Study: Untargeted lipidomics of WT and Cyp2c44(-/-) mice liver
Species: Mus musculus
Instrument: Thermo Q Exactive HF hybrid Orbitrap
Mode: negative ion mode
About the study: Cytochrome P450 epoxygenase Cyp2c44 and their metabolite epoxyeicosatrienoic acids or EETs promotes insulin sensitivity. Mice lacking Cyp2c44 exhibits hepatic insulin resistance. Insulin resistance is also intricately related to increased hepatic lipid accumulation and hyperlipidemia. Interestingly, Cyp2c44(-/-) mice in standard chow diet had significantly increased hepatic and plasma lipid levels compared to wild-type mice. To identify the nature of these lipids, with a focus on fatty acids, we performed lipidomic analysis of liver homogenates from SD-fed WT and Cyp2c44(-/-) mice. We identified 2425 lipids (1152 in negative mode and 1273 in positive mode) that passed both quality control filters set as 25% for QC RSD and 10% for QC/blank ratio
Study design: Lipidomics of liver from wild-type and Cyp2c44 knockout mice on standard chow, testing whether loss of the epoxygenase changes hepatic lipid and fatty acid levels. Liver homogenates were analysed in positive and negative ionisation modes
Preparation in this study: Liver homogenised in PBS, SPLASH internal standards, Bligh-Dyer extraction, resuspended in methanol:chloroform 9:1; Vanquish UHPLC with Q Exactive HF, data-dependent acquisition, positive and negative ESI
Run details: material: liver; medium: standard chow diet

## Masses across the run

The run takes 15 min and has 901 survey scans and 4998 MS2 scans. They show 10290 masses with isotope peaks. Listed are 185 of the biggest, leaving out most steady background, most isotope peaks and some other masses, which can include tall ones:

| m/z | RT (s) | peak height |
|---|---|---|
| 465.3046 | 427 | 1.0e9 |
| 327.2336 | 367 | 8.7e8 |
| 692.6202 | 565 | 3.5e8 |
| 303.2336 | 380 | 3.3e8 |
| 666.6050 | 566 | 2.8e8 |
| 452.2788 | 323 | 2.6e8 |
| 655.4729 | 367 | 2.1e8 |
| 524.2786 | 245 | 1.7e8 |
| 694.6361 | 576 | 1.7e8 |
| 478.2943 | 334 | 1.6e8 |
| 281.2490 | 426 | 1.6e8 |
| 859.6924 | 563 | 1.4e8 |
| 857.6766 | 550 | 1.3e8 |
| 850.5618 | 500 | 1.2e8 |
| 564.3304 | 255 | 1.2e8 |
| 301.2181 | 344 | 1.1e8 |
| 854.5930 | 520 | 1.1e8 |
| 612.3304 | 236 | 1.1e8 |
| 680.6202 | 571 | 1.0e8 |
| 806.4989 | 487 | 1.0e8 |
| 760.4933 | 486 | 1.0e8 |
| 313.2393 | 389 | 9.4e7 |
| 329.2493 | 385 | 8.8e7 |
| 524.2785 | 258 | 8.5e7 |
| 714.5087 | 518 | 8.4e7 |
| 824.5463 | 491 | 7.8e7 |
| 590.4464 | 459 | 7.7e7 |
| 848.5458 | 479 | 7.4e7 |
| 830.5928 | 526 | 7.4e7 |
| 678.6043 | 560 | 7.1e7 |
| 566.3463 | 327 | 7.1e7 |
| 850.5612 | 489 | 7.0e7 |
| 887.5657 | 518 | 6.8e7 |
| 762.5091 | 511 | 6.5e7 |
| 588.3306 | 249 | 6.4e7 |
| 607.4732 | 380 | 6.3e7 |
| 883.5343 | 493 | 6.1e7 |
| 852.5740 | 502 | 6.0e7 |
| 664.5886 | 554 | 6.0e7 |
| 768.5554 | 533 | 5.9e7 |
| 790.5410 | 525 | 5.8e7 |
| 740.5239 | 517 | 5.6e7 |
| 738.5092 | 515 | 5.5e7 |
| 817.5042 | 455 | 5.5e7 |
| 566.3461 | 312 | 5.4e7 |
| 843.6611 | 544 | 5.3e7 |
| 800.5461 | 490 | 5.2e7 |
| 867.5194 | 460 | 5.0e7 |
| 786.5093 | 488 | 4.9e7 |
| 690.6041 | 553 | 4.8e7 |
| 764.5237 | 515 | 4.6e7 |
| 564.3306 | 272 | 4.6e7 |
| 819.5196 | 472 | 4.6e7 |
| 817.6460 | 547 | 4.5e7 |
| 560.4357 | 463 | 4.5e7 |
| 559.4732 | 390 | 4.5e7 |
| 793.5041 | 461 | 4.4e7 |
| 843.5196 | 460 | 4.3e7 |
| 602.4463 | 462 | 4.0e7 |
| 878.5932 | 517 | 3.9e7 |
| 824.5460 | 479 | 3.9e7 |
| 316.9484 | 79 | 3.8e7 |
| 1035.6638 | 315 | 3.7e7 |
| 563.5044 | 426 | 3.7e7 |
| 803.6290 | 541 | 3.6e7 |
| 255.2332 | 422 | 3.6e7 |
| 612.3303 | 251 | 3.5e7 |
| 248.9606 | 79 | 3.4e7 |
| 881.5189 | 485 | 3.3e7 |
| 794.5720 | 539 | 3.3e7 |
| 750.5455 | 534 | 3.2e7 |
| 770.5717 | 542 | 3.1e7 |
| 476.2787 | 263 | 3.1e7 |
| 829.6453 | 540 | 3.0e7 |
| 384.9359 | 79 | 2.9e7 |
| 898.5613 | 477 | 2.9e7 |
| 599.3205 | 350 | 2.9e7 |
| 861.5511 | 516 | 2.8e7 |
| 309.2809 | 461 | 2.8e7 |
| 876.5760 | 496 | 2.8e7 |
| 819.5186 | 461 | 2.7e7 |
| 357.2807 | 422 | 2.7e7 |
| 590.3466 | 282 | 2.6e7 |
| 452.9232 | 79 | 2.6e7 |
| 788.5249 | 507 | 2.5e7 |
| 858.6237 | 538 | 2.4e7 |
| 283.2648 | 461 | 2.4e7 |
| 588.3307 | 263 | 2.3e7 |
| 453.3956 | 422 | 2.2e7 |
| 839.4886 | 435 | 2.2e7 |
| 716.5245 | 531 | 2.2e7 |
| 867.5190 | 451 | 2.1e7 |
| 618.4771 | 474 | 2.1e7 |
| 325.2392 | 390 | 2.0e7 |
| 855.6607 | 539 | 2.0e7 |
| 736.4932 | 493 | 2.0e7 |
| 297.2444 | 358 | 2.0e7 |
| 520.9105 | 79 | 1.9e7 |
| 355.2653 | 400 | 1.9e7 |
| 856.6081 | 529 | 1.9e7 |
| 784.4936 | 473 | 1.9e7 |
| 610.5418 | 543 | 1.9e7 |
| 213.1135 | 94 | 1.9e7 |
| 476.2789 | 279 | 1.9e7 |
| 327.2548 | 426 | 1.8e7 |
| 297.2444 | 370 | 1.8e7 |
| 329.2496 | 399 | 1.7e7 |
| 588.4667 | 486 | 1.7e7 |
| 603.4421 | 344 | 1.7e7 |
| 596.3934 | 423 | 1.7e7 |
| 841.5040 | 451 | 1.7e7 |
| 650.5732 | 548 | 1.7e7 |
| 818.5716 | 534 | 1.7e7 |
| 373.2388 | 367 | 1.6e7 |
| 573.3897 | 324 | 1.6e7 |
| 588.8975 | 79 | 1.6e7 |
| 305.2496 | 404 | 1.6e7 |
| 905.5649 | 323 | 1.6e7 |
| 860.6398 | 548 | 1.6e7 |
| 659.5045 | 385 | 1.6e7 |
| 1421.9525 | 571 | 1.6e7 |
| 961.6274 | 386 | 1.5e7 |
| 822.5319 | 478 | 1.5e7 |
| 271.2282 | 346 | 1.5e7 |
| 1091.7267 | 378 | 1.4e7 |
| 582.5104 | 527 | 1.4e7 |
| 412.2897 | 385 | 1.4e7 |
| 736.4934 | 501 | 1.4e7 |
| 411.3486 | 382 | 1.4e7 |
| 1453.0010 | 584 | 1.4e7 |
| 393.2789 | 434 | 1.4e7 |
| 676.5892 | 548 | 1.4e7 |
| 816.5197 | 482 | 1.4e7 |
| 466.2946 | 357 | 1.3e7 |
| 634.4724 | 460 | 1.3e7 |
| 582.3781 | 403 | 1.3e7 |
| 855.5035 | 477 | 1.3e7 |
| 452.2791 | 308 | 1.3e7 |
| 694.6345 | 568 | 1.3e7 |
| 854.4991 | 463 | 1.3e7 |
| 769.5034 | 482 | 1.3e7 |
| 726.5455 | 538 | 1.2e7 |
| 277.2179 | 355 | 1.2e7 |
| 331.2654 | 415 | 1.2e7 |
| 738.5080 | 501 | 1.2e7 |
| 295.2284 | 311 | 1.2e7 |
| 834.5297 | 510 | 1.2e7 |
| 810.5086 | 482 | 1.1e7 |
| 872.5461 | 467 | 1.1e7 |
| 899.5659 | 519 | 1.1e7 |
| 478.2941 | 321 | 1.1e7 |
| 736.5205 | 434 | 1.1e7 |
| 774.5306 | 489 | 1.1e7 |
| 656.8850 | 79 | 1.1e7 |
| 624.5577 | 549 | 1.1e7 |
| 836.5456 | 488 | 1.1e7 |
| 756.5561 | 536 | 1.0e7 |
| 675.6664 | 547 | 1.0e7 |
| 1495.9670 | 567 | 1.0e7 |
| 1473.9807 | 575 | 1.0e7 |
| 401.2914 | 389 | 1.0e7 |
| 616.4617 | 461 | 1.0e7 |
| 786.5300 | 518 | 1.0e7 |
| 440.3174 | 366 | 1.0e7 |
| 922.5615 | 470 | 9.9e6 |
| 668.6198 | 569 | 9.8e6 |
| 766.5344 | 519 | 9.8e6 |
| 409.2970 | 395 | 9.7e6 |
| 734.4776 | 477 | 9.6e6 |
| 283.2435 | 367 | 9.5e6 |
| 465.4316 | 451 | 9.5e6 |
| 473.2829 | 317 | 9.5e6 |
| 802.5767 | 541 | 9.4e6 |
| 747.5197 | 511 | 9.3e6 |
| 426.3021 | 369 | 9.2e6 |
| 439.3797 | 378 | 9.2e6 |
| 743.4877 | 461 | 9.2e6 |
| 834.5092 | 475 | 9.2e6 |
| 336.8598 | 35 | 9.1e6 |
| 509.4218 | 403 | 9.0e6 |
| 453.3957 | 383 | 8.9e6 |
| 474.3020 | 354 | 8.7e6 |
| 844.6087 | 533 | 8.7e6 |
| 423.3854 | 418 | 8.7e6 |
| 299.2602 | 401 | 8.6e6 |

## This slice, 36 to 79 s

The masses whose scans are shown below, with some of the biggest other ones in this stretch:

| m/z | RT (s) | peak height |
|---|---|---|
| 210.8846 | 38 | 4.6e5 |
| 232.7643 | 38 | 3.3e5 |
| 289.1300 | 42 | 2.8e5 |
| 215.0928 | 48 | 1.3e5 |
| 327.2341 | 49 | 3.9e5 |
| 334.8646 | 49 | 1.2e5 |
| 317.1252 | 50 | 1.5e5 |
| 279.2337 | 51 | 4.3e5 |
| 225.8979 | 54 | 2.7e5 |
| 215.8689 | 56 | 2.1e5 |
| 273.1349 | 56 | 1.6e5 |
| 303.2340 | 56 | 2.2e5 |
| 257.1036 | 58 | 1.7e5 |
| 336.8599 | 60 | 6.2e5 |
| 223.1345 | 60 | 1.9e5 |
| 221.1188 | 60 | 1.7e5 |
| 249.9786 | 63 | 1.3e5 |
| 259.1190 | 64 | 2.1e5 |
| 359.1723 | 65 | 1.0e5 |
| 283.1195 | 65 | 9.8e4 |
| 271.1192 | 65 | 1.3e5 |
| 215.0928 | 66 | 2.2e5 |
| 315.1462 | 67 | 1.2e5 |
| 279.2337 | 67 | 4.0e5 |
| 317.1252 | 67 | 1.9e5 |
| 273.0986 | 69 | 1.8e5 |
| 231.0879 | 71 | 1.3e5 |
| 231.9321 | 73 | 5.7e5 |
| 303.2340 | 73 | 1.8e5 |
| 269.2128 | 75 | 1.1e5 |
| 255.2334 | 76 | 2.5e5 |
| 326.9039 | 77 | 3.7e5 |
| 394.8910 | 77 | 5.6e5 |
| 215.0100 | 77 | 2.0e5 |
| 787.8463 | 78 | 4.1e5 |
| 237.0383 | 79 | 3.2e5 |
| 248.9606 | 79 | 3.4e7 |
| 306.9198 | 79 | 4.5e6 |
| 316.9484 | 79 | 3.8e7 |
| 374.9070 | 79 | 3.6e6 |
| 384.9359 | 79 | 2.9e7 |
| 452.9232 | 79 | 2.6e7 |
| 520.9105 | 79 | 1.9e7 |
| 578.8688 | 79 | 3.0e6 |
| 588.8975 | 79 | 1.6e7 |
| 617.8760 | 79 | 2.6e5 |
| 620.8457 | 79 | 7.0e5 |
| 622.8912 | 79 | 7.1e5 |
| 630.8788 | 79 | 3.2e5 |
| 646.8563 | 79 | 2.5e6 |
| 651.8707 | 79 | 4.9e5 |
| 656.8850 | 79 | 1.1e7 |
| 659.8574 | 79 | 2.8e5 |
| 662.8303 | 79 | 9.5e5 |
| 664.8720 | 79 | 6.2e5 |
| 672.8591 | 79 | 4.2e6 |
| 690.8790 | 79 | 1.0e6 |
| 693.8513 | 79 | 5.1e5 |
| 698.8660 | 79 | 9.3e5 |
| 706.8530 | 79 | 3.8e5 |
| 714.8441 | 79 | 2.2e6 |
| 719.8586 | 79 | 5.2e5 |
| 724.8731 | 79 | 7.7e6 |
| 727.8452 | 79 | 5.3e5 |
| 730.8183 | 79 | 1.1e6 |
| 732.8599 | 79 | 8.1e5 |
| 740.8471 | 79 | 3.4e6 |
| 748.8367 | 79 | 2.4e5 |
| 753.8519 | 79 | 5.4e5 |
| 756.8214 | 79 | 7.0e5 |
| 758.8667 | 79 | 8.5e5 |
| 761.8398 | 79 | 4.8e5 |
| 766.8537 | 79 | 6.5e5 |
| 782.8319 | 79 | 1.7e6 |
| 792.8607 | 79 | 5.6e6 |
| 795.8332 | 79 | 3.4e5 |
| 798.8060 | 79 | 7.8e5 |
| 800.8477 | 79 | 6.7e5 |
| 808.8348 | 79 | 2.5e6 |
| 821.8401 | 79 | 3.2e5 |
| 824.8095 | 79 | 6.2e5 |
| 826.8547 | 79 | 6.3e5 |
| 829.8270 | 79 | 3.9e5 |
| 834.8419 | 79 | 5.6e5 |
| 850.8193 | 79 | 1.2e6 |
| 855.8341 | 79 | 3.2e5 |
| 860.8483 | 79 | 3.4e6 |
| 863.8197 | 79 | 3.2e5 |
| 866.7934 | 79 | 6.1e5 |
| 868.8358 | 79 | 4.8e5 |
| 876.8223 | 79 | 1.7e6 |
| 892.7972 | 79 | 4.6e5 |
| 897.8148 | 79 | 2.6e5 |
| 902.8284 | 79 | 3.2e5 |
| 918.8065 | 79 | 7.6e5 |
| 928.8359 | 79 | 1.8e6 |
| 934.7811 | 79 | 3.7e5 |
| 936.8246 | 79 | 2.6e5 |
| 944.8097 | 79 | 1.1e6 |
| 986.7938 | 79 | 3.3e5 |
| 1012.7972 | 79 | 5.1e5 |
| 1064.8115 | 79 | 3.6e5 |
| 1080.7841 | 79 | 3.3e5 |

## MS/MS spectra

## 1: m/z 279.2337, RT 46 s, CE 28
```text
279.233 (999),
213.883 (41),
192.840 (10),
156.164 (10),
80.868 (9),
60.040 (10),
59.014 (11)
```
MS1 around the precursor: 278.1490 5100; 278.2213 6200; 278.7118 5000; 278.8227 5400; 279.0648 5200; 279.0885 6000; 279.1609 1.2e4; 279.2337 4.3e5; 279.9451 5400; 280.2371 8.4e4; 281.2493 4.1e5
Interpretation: Ion formula probably C18H31O2-. This scan alone may not settle the call.

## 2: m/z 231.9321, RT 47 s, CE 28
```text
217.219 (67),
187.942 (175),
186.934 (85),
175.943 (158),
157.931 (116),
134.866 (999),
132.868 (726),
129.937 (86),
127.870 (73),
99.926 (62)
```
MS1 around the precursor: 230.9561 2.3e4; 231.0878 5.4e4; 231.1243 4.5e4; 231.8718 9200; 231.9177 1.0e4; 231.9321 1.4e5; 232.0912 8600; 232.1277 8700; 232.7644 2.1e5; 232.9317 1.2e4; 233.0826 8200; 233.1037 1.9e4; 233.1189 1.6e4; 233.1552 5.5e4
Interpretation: Reads as inorganic or metal-containing ion.

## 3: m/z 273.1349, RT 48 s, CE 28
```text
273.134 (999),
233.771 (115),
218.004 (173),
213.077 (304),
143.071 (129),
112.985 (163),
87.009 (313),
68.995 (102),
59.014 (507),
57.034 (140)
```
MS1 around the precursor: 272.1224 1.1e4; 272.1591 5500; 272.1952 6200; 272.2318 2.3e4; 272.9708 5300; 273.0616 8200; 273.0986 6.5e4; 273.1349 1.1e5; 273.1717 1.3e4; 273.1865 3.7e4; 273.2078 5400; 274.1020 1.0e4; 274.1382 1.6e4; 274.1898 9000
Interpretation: Ion formula C13H21O6-; adduct and structure open.
Peak formulas, by exact mass: 273.134 precursor; 213.077 C10H13O5- loss of C3H8O; 143.071 C7H11O3-; 87.009 C3H3O3-; 59.014 C2H3O2-; 57.034 C3H5O-

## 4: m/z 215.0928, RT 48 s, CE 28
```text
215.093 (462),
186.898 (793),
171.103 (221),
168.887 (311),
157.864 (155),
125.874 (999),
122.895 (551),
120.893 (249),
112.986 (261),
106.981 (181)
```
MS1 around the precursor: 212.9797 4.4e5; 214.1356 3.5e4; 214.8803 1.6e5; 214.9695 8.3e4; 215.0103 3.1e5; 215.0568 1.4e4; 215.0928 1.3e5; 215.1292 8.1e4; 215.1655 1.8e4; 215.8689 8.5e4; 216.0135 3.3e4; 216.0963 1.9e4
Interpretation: Ion formula probably C10H15O5-. The call may need more than this one scan. The spectrum may be mixed.

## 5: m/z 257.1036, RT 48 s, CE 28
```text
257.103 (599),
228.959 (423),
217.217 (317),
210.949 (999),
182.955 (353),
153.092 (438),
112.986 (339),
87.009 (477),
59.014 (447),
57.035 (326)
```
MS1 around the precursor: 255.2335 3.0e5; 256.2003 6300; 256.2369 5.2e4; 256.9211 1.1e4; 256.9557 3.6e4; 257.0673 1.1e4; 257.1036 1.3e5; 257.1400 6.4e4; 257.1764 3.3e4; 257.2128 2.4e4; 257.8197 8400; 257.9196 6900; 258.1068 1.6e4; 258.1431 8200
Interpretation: Ion formula probably C12H17O6-. The call may need more than this one scan. The spectrum may be mixed.

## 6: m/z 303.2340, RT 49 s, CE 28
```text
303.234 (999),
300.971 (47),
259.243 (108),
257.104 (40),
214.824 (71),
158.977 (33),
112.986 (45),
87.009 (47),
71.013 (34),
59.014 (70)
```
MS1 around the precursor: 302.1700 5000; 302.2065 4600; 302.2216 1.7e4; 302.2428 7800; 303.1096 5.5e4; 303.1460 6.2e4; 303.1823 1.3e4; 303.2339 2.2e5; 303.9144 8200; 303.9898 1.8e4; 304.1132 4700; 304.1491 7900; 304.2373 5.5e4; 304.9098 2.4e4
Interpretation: Ion formula probably C20H31O2-. This scan alone may not settle the call.

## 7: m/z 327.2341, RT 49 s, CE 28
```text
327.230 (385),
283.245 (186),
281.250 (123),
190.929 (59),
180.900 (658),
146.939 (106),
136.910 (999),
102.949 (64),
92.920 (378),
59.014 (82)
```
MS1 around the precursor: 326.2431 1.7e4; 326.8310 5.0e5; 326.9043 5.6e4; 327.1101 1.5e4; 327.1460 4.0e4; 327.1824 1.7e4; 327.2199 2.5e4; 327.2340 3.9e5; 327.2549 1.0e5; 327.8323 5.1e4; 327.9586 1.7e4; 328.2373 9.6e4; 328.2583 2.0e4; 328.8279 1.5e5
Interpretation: Ion formula probably C22H31O2-. Some main peaks are unassigned, so the spectrum may be mixed. The spectrum may be mixed.

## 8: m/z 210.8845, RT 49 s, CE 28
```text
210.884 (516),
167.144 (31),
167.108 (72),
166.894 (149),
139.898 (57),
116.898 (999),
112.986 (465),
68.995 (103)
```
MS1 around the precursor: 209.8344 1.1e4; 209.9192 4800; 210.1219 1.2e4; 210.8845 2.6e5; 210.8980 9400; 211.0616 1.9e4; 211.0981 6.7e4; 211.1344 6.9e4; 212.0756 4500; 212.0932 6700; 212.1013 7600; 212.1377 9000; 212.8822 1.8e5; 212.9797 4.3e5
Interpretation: Reads as inorganic or metal-containing ion.

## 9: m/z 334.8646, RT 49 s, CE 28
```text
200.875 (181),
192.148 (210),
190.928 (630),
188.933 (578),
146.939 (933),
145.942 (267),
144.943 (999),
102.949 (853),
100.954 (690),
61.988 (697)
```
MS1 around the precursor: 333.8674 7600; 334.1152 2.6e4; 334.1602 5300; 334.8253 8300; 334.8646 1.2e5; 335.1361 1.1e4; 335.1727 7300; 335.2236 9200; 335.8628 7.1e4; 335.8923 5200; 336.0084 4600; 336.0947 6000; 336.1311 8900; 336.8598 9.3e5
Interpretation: Reads as inorganic or metal-containing ion.

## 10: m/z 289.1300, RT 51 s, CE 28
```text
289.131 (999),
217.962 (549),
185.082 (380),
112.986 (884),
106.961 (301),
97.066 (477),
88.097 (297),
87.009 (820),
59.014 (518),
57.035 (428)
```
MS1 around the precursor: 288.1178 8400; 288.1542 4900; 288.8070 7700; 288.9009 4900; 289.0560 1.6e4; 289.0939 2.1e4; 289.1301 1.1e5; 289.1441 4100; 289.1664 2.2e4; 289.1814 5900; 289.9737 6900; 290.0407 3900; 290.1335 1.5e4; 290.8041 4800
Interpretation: Ion formula probably C13H21O7-. This scan alone may not settle the call.
Peak formulas, by exact mass: 289.131 precursor; 185.082 C9H13O4-; 97.066 C6H9O-; 87.009 C3H3O3-; 59.014 C2H3O2-; 57.035 C3H5O-

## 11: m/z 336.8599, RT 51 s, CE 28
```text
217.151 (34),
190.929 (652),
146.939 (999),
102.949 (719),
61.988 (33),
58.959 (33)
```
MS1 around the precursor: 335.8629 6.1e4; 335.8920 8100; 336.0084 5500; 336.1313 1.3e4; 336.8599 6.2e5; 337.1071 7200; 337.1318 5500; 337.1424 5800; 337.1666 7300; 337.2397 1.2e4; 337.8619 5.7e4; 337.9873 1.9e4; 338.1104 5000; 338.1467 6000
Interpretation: Reads as inorganic or metal-containing ion.

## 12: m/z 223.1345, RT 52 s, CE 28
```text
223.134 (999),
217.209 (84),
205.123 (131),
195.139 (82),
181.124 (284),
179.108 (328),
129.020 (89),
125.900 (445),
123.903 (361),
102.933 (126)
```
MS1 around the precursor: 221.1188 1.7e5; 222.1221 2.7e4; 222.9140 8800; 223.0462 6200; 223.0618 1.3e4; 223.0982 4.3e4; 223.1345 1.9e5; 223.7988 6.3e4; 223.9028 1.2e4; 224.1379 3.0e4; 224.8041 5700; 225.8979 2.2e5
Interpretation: Ion formula C13H19O3-; adduct and structure open.

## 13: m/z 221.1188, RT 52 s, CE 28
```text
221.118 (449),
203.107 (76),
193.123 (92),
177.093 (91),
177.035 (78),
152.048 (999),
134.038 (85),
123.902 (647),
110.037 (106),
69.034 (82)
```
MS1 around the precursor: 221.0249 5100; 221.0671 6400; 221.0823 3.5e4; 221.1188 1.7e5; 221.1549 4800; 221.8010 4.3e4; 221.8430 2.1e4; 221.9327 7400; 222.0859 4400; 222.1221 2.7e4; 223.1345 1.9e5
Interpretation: Likely formula C13H18O3 ([M-H]-, ion C13H17O3-).
Peak formulas, by exact mass: 221.118 precursor; 193.123 C12H17O2- loss of CO; 177.093 C11H13O2- loss of C2H4O; 152.048 C8H8O3-•; 110.037 C6H6O2-•; 69.034 C4H5O-

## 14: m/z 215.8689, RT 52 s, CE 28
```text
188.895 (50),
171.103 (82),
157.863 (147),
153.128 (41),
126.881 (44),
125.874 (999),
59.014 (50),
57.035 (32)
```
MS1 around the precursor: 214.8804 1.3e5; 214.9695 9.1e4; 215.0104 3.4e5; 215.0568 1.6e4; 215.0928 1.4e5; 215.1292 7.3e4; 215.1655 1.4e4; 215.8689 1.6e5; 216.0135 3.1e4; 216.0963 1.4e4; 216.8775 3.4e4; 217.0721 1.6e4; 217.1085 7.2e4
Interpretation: Unknown.

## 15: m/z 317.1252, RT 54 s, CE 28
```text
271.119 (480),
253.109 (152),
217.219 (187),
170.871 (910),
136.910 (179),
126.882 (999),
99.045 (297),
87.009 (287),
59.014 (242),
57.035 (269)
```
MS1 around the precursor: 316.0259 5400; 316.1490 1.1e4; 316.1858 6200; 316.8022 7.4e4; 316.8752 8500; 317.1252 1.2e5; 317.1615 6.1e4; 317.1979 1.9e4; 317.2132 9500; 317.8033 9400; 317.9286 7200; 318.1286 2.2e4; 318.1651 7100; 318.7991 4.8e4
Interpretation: Ion formula C14H21O8-; adduct and structure open. This scan alone may not settle the call. Some main peaks are unassigned, so the spectrum may be mixed. The spectrum may be mixed.

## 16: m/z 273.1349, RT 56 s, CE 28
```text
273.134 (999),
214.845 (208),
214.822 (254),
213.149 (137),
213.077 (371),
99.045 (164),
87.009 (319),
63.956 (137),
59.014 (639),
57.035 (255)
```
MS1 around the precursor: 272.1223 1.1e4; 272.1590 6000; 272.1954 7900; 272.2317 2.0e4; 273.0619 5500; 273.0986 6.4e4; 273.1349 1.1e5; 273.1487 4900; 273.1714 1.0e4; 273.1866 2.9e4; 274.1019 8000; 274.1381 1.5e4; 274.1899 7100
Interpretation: Ion formula C13H21O6-; adduct and structure open.
Peak formulas, by exact mass: 273.134 precursor; 213.077 C10H13O5- loss of C3H8O; 99.045 C5H7O2-; 87.009 C3H3O3-; 59.014 C2H3O2-; 57.035 C3H5O-

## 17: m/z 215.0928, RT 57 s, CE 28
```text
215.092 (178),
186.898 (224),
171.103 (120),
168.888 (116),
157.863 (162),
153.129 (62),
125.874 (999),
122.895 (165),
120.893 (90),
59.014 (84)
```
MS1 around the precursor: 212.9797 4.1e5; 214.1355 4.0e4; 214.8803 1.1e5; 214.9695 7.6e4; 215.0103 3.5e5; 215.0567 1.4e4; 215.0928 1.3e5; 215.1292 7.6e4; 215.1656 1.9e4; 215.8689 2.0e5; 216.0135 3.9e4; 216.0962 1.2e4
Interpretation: Ion formula C10H15O5-; adduct and structure open. This scan alone may not settle the call. The spectrum may be mixed.

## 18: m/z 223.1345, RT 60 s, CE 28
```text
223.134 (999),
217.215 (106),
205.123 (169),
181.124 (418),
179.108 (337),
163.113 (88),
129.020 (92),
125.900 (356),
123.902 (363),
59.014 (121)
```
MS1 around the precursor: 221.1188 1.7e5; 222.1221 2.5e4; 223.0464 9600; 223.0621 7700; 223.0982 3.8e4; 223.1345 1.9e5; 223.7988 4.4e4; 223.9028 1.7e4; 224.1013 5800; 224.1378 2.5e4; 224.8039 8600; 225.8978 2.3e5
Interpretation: Ion formula C13H19O3-; adduct and structure open.
Peak formulas, by exact mass: 223.134 precursor; 205.123 C13H17O2- loss of H2O; 181.124 C11H17O2- loss of C2H2O; 179.108 C11H15O2- loss of C2H4O; 163.113 C11H15O- loss of C2H4O2; 59.014 C2H3O2-

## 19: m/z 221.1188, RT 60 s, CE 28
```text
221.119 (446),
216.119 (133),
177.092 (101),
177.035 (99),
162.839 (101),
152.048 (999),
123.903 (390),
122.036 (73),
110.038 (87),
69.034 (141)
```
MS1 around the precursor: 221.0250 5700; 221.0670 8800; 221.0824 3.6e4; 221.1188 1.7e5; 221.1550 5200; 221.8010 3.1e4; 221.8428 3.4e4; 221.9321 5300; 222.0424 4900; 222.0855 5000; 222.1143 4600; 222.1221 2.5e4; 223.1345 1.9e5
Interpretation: Likely formula C13H18O3 ([M-H]-, ion C13H17O3-).
Peak formulas, by exact mass: 221.119 precursor; 177.092 C11H13O2- loss of C2H4O; 152.048 C8H8O3-•

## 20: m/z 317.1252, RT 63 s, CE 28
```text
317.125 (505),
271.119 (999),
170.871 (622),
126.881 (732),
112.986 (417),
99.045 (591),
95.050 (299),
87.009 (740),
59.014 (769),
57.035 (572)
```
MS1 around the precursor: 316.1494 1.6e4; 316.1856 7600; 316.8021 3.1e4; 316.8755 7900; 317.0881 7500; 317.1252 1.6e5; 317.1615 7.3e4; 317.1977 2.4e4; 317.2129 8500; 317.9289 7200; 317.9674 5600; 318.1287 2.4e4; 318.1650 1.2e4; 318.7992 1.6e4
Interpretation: Ion formula C14H21O8-; adduct and structure open.
Peak formulas, by exact mass: 317.125 precursor; 271.119 C13H19O6- loss of CH2O2; 99.045 C5H7O2-; 95.050 C6H7O-; 87.009 C3H3O3-; 59.014 C2H3O2-; 57.035 C3H5O-

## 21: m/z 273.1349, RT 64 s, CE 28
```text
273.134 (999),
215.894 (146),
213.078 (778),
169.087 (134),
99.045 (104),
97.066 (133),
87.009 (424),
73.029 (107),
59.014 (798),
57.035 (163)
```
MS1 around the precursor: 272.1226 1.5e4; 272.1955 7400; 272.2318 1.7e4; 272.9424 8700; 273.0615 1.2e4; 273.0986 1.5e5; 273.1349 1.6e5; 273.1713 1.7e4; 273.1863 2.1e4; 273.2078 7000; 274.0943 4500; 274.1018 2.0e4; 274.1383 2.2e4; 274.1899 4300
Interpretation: Ion formula C13H21O6-; adduct and structure open.
Peak formulas, by exact mass: 273.134 precursor; 213.078 C10H13O5- loss of C3H8O; 169.087 C9H13O3-; 99.045 C5H7O2-; 97.066 C6H9O-; 87.009 C3H3O3-; 73.029 C3H5O2-; 59.014 C2H3O2-; 57.035 C3H5O-

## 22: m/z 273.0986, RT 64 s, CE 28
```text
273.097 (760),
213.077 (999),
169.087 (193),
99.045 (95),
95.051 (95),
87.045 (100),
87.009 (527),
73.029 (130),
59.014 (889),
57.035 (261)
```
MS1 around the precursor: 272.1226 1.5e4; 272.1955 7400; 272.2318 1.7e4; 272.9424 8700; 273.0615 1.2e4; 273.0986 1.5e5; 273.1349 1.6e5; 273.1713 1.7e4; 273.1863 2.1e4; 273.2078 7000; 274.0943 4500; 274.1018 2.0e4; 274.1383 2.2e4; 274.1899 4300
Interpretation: Ion formula C12H17O7-; adduct and structure open.
Peak formulas, by exact mass: 273.097 precursor; 213.077 C10H13O5- loss of C2H4O2; 169.087 C9H13O3-; 99.045 C5H7O2-; 95.051 C6H7O-; 87.045 C4H7O2-; 87.009 C3H3O3-; 73.029 C3H5O2-; 59.014 C2H3O2-; 57.035 C3H5O-

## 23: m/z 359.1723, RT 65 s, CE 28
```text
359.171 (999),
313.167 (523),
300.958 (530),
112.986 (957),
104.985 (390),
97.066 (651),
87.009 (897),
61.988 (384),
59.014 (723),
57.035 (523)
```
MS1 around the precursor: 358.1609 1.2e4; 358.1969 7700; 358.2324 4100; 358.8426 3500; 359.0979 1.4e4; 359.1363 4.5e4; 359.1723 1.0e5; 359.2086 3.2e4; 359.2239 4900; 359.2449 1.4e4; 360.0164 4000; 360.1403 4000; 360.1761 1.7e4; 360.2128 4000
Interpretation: Ion formula probably C17H27O8-. The spectrum may be mixed.
Peak formulas, by exact mass: 359.171 precursor; 313.167 C16H25O6- loss of CH2O2; 97.066 C6H9O-; 87.009 C3H3O3-; 59.014 C2H3O2-; 57.035 C3H5O-

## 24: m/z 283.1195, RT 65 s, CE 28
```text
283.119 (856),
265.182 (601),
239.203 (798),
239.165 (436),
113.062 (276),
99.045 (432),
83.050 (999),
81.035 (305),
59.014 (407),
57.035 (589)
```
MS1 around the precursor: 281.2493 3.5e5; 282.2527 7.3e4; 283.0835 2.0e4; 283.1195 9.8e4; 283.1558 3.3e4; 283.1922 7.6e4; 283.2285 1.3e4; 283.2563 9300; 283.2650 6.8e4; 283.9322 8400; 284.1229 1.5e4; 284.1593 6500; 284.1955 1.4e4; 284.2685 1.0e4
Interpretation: Ion formula probably C14H19O6-. The call may need more than this one scan. The spectrum may be mixed.
Peak formulas, by exact mass: 283.119 precursor; 113.062 C6H9O2-; 99.045 C5H7O2-; 83.050 C5H7O-; 81.035 C5H5O-; 59.014 C2H3O2-; 57.035 C3H5O-

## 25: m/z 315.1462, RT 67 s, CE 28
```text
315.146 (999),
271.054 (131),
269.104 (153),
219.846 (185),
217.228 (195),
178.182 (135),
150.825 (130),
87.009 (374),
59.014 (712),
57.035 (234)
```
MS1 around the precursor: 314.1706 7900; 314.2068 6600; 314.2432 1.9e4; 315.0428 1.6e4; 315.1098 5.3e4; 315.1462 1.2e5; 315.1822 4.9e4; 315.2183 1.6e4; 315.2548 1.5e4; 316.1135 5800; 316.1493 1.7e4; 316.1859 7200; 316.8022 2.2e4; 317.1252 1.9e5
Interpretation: By mass alone: 87.009 C3H3O3-, 59.014 C2H3O2-, 57.035 C3H5O-. Candidate ion formulas, none certain: C15H23O7-, score 0.46; C16H19N4O3-, score 0.11. The spectrum may be mixed.

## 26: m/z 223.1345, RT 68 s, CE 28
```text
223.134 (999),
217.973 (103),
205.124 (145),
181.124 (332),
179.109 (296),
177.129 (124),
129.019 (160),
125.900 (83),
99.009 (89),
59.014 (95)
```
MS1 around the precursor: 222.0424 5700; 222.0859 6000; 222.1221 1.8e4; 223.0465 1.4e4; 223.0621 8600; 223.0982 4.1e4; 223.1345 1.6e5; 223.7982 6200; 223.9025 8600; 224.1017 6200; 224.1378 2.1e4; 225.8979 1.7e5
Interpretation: Ion formula C13H19O3-; adduct and structure open.
Peak formulas, by exact mass: 223.134 precursor; 205.124 C13H17O2- loss of H2O; 181.124 C11H17O2- loss of C2H2O; 179.109 C11H15O2- loss of C2H4O; 177.129 C12H17O- loss of CH2O2; 99.009 C4H3O3-; 59.014 C2H3O2-

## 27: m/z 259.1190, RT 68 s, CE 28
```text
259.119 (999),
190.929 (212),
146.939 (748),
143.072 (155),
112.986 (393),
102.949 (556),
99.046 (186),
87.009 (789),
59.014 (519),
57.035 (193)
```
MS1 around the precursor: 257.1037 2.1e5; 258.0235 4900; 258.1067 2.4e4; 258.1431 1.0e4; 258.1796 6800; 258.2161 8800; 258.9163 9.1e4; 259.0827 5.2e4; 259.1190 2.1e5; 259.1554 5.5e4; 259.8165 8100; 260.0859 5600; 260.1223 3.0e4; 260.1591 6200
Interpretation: Ion formula probably C12H19O6-. The call may need more than this one scan. The spectrum may be mixed.

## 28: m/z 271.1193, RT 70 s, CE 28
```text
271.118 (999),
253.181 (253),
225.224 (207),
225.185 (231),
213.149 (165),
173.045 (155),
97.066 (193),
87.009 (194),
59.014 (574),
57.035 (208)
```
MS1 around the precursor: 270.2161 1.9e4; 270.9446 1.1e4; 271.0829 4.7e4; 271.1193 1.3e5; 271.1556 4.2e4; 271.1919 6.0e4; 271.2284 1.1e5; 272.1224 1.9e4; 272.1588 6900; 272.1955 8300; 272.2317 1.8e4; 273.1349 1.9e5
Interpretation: Ion formula C13H19O6-; adduct and structure open.
Peak formulas, by exact mass: 271.118 precursor; 173.045 C7H9O5- loss of C6H10O; 97.066 C6H9O-; 87.009 C3H3O3-; 59.014 C2H3O2-; 57.035 C3H5O-

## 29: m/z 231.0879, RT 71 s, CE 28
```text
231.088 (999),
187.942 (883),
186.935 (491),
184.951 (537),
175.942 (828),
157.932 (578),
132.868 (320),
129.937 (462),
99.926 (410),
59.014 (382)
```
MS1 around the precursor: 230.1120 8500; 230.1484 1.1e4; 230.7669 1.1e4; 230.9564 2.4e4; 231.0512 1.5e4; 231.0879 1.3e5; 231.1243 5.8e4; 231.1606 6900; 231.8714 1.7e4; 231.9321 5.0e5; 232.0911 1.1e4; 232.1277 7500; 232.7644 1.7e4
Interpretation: Ion formula probably C10H15O6-. This scan alone may not settle the call. Some main peaks are unassigned, so the spectrum may be mixed.

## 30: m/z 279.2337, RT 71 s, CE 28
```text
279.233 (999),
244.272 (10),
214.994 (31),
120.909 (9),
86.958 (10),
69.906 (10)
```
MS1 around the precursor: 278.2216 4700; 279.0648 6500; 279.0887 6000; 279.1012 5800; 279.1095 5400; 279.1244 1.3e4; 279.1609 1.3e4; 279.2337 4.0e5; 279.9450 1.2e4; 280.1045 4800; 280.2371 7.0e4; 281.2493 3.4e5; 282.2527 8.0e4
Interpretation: Ion formula probably C18H31O2-.

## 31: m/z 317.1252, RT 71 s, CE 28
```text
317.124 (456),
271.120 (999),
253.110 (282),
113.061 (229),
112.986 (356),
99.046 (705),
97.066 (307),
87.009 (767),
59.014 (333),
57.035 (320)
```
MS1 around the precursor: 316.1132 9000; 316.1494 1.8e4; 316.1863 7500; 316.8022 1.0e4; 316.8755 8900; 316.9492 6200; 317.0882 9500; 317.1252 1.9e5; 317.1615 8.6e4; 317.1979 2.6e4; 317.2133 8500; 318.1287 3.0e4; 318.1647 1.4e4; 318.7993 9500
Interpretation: Ion formula C14H21O8-; adduct and structure open.
Peak formulas, by exact mass: 317.124 precursor; 271.120 C13H19O6- loss of CH2O2; 113.061 C6H9O2-; 99.046 C5H7O2-; 97.066 C6H9O-; 87.009 C3H3O3-; 59.014 C2H3O2-; 57.035 C3H5O-

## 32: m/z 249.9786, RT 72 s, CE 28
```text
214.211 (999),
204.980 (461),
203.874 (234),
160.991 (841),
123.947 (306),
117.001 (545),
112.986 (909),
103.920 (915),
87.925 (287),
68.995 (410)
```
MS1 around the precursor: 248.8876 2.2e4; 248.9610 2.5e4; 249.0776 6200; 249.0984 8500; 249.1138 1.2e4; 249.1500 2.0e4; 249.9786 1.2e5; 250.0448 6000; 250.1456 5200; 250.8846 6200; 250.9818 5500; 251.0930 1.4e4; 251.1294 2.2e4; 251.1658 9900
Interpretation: Reads as inorganic or metal-containing ion.

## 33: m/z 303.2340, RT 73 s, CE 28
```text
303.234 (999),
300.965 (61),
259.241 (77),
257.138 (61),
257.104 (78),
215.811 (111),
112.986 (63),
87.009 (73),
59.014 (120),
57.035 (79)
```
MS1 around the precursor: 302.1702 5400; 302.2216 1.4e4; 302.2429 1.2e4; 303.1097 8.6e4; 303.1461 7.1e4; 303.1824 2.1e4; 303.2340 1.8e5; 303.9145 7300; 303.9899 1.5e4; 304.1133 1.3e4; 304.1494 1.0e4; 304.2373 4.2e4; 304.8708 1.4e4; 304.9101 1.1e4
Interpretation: Ion formula probably C20H31O2-. This scan alone may not settle the call. The spectrum may be mixed.

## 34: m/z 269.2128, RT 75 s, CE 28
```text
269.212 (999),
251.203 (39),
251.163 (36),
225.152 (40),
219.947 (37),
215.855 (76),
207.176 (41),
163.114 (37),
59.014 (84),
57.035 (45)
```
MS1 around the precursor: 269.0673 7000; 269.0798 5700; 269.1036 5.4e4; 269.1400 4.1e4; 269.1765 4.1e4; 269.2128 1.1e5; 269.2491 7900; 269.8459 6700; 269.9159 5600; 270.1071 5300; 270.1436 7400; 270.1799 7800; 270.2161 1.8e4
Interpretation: Ion formula C16H29O3-; adduct and structure open. The spectrum may be mixed.

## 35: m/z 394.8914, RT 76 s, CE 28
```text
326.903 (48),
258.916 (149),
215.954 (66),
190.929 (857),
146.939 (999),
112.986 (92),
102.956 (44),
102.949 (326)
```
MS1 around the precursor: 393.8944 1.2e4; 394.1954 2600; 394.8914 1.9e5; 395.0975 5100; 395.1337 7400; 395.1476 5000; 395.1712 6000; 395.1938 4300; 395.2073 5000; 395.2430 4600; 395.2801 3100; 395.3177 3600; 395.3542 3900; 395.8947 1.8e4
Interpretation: Reads as inorganic or metal-containing ion.

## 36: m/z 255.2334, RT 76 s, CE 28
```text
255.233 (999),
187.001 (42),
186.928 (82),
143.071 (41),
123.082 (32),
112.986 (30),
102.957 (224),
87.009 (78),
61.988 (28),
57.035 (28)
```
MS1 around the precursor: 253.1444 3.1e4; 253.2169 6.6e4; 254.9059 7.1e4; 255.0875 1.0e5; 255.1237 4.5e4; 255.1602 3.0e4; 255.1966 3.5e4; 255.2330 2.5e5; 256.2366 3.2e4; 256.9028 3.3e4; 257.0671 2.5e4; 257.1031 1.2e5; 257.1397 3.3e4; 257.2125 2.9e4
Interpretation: Ion formula C16H31O2-; adduct and structure open. This scan alone may not settle the call. The spectrum may be mixed.

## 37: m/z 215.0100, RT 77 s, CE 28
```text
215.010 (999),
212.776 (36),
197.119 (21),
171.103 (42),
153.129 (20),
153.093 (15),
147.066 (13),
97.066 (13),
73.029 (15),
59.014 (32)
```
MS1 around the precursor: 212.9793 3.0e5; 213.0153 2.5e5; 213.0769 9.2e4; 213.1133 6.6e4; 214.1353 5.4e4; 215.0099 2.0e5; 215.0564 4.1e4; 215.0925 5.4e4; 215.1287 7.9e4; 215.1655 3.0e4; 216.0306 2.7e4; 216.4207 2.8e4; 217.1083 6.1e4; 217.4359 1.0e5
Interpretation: By mass alone: 59.014 C2H3O2-. The spectrum may be mixed.

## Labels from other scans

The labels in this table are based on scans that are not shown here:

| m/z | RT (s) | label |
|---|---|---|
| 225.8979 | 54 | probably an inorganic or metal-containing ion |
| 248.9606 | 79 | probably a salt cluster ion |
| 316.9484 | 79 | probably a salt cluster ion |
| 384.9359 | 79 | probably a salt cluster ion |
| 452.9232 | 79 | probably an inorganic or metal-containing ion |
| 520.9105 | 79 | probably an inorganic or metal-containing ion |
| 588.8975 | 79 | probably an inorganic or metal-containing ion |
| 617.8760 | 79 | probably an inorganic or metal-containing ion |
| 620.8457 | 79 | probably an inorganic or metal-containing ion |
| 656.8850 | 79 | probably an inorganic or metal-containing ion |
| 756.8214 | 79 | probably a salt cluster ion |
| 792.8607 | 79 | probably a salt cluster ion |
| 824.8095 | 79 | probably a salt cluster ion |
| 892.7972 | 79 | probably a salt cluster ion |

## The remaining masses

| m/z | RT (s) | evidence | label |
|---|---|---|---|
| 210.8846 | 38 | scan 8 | probably an inorganic or metal-containing ion |
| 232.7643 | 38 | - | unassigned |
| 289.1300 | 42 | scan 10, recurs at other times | tentatively C13H21O7- (perhaps background, or a peak's tail) |
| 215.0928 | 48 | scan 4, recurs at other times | tentatively C10H15O5- (the spectrum may be mixed) (perhaps background, or a peak's tail) |
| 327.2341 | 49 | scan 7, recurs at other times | tentatively C22H31O2- (the spectrum may be mixed) (perhaps background, or a peak's tail) |
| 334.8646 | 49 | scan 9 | probably an inorganic or metal-containing ion |
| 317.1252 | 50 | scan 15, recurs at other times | probably C14H21O8- (the spectrum may be mixed) (perhaps background, or a peak's tail) |
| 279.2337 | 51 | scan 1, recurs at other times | tentatively C18H31O2- (perhaps background, or a peak's tail) |
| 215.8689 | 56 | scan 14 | unassigned |
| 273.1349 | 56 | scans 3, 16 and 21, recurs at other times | C13H21O6- (perhaps background, or a peak's tail) |
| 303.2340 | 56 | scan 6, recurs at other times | tentatively C20H31O2- (perhaps background, or a peak's tail) |
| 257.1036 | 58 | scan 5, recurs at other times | tentatively C12H17O6- (the spectrum may be mixed) (perhaps background, or a peak's tail) |
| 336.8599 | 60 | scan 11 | probably an inorganic or metal-containing ion |
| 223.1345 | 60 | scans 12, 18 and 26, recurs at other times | probably C13H19O3- (perhaps background, or a peak's tail) |
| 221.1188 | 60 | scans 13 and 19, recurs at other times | probably C13H18O3 [M-H]- (perhaps background, or a peak's tail) |
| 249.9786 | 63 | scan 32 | probably an inorganic or metal-containing ion |
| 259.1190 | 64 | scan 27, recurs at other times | tentatively C12H19O6- (the spectrum may be mixed) (perhaps background, or a peak's tail) |
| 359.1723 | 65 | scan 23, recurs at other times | tentatively C17H27O8- (the spectrum may be mixed) (perhaps background, or a peak's tail) |
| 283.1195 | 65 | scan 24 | tentatively C14H19O6- (the spectrum may be mixed) |
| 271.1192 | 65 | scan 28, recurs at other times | C13H19O6- (perhaps background, or a peak's tail) |
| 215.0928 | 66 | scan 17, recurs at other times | probably C10H15O5- (the spectrum may be mixed) (perhaps background, or a peak's tail) |
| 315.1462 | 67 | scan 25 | unassigned |
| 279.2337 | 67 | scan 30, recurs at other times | tentatively C18H31O2- (perhaps background, or a peak's tail) |
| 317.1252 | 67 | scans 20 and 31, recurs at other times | C14H21O8- (perhaps background, or a peak's tail) |
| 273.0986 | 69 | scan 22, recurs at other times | C12H17O7- (perhaps background, or a peak's tail) |
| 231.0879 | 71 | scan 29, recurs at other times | tentatively C10H15O6- (the spectrum may be mixed) (perhaps background, or a peak's tail) |
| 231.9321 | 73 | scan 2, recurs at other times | probably an inorganic or metal-containing ion (perhaps background, or a peak's tail) |
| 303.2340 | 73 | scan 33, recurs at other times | tentatively C20H31O2- (the spectrum may be mixed) (perhaps background, or a peak's tail) |
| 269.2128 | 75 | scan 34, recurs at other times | probably C16H29O3- (the spectrum may be mixed) (perhaps background, or a peak's tail) |
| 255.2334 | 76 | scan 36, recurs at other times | probably C16H31O2- (the spectrum may be mixed) (perhaps background, or a peak's tail) |
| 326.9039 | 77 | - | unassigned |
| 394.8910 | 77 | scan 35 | probably an inorganic or metal-containing ion |
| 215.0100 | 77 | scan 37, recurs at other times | unassigned (perhaps background, or a peak's tail) |
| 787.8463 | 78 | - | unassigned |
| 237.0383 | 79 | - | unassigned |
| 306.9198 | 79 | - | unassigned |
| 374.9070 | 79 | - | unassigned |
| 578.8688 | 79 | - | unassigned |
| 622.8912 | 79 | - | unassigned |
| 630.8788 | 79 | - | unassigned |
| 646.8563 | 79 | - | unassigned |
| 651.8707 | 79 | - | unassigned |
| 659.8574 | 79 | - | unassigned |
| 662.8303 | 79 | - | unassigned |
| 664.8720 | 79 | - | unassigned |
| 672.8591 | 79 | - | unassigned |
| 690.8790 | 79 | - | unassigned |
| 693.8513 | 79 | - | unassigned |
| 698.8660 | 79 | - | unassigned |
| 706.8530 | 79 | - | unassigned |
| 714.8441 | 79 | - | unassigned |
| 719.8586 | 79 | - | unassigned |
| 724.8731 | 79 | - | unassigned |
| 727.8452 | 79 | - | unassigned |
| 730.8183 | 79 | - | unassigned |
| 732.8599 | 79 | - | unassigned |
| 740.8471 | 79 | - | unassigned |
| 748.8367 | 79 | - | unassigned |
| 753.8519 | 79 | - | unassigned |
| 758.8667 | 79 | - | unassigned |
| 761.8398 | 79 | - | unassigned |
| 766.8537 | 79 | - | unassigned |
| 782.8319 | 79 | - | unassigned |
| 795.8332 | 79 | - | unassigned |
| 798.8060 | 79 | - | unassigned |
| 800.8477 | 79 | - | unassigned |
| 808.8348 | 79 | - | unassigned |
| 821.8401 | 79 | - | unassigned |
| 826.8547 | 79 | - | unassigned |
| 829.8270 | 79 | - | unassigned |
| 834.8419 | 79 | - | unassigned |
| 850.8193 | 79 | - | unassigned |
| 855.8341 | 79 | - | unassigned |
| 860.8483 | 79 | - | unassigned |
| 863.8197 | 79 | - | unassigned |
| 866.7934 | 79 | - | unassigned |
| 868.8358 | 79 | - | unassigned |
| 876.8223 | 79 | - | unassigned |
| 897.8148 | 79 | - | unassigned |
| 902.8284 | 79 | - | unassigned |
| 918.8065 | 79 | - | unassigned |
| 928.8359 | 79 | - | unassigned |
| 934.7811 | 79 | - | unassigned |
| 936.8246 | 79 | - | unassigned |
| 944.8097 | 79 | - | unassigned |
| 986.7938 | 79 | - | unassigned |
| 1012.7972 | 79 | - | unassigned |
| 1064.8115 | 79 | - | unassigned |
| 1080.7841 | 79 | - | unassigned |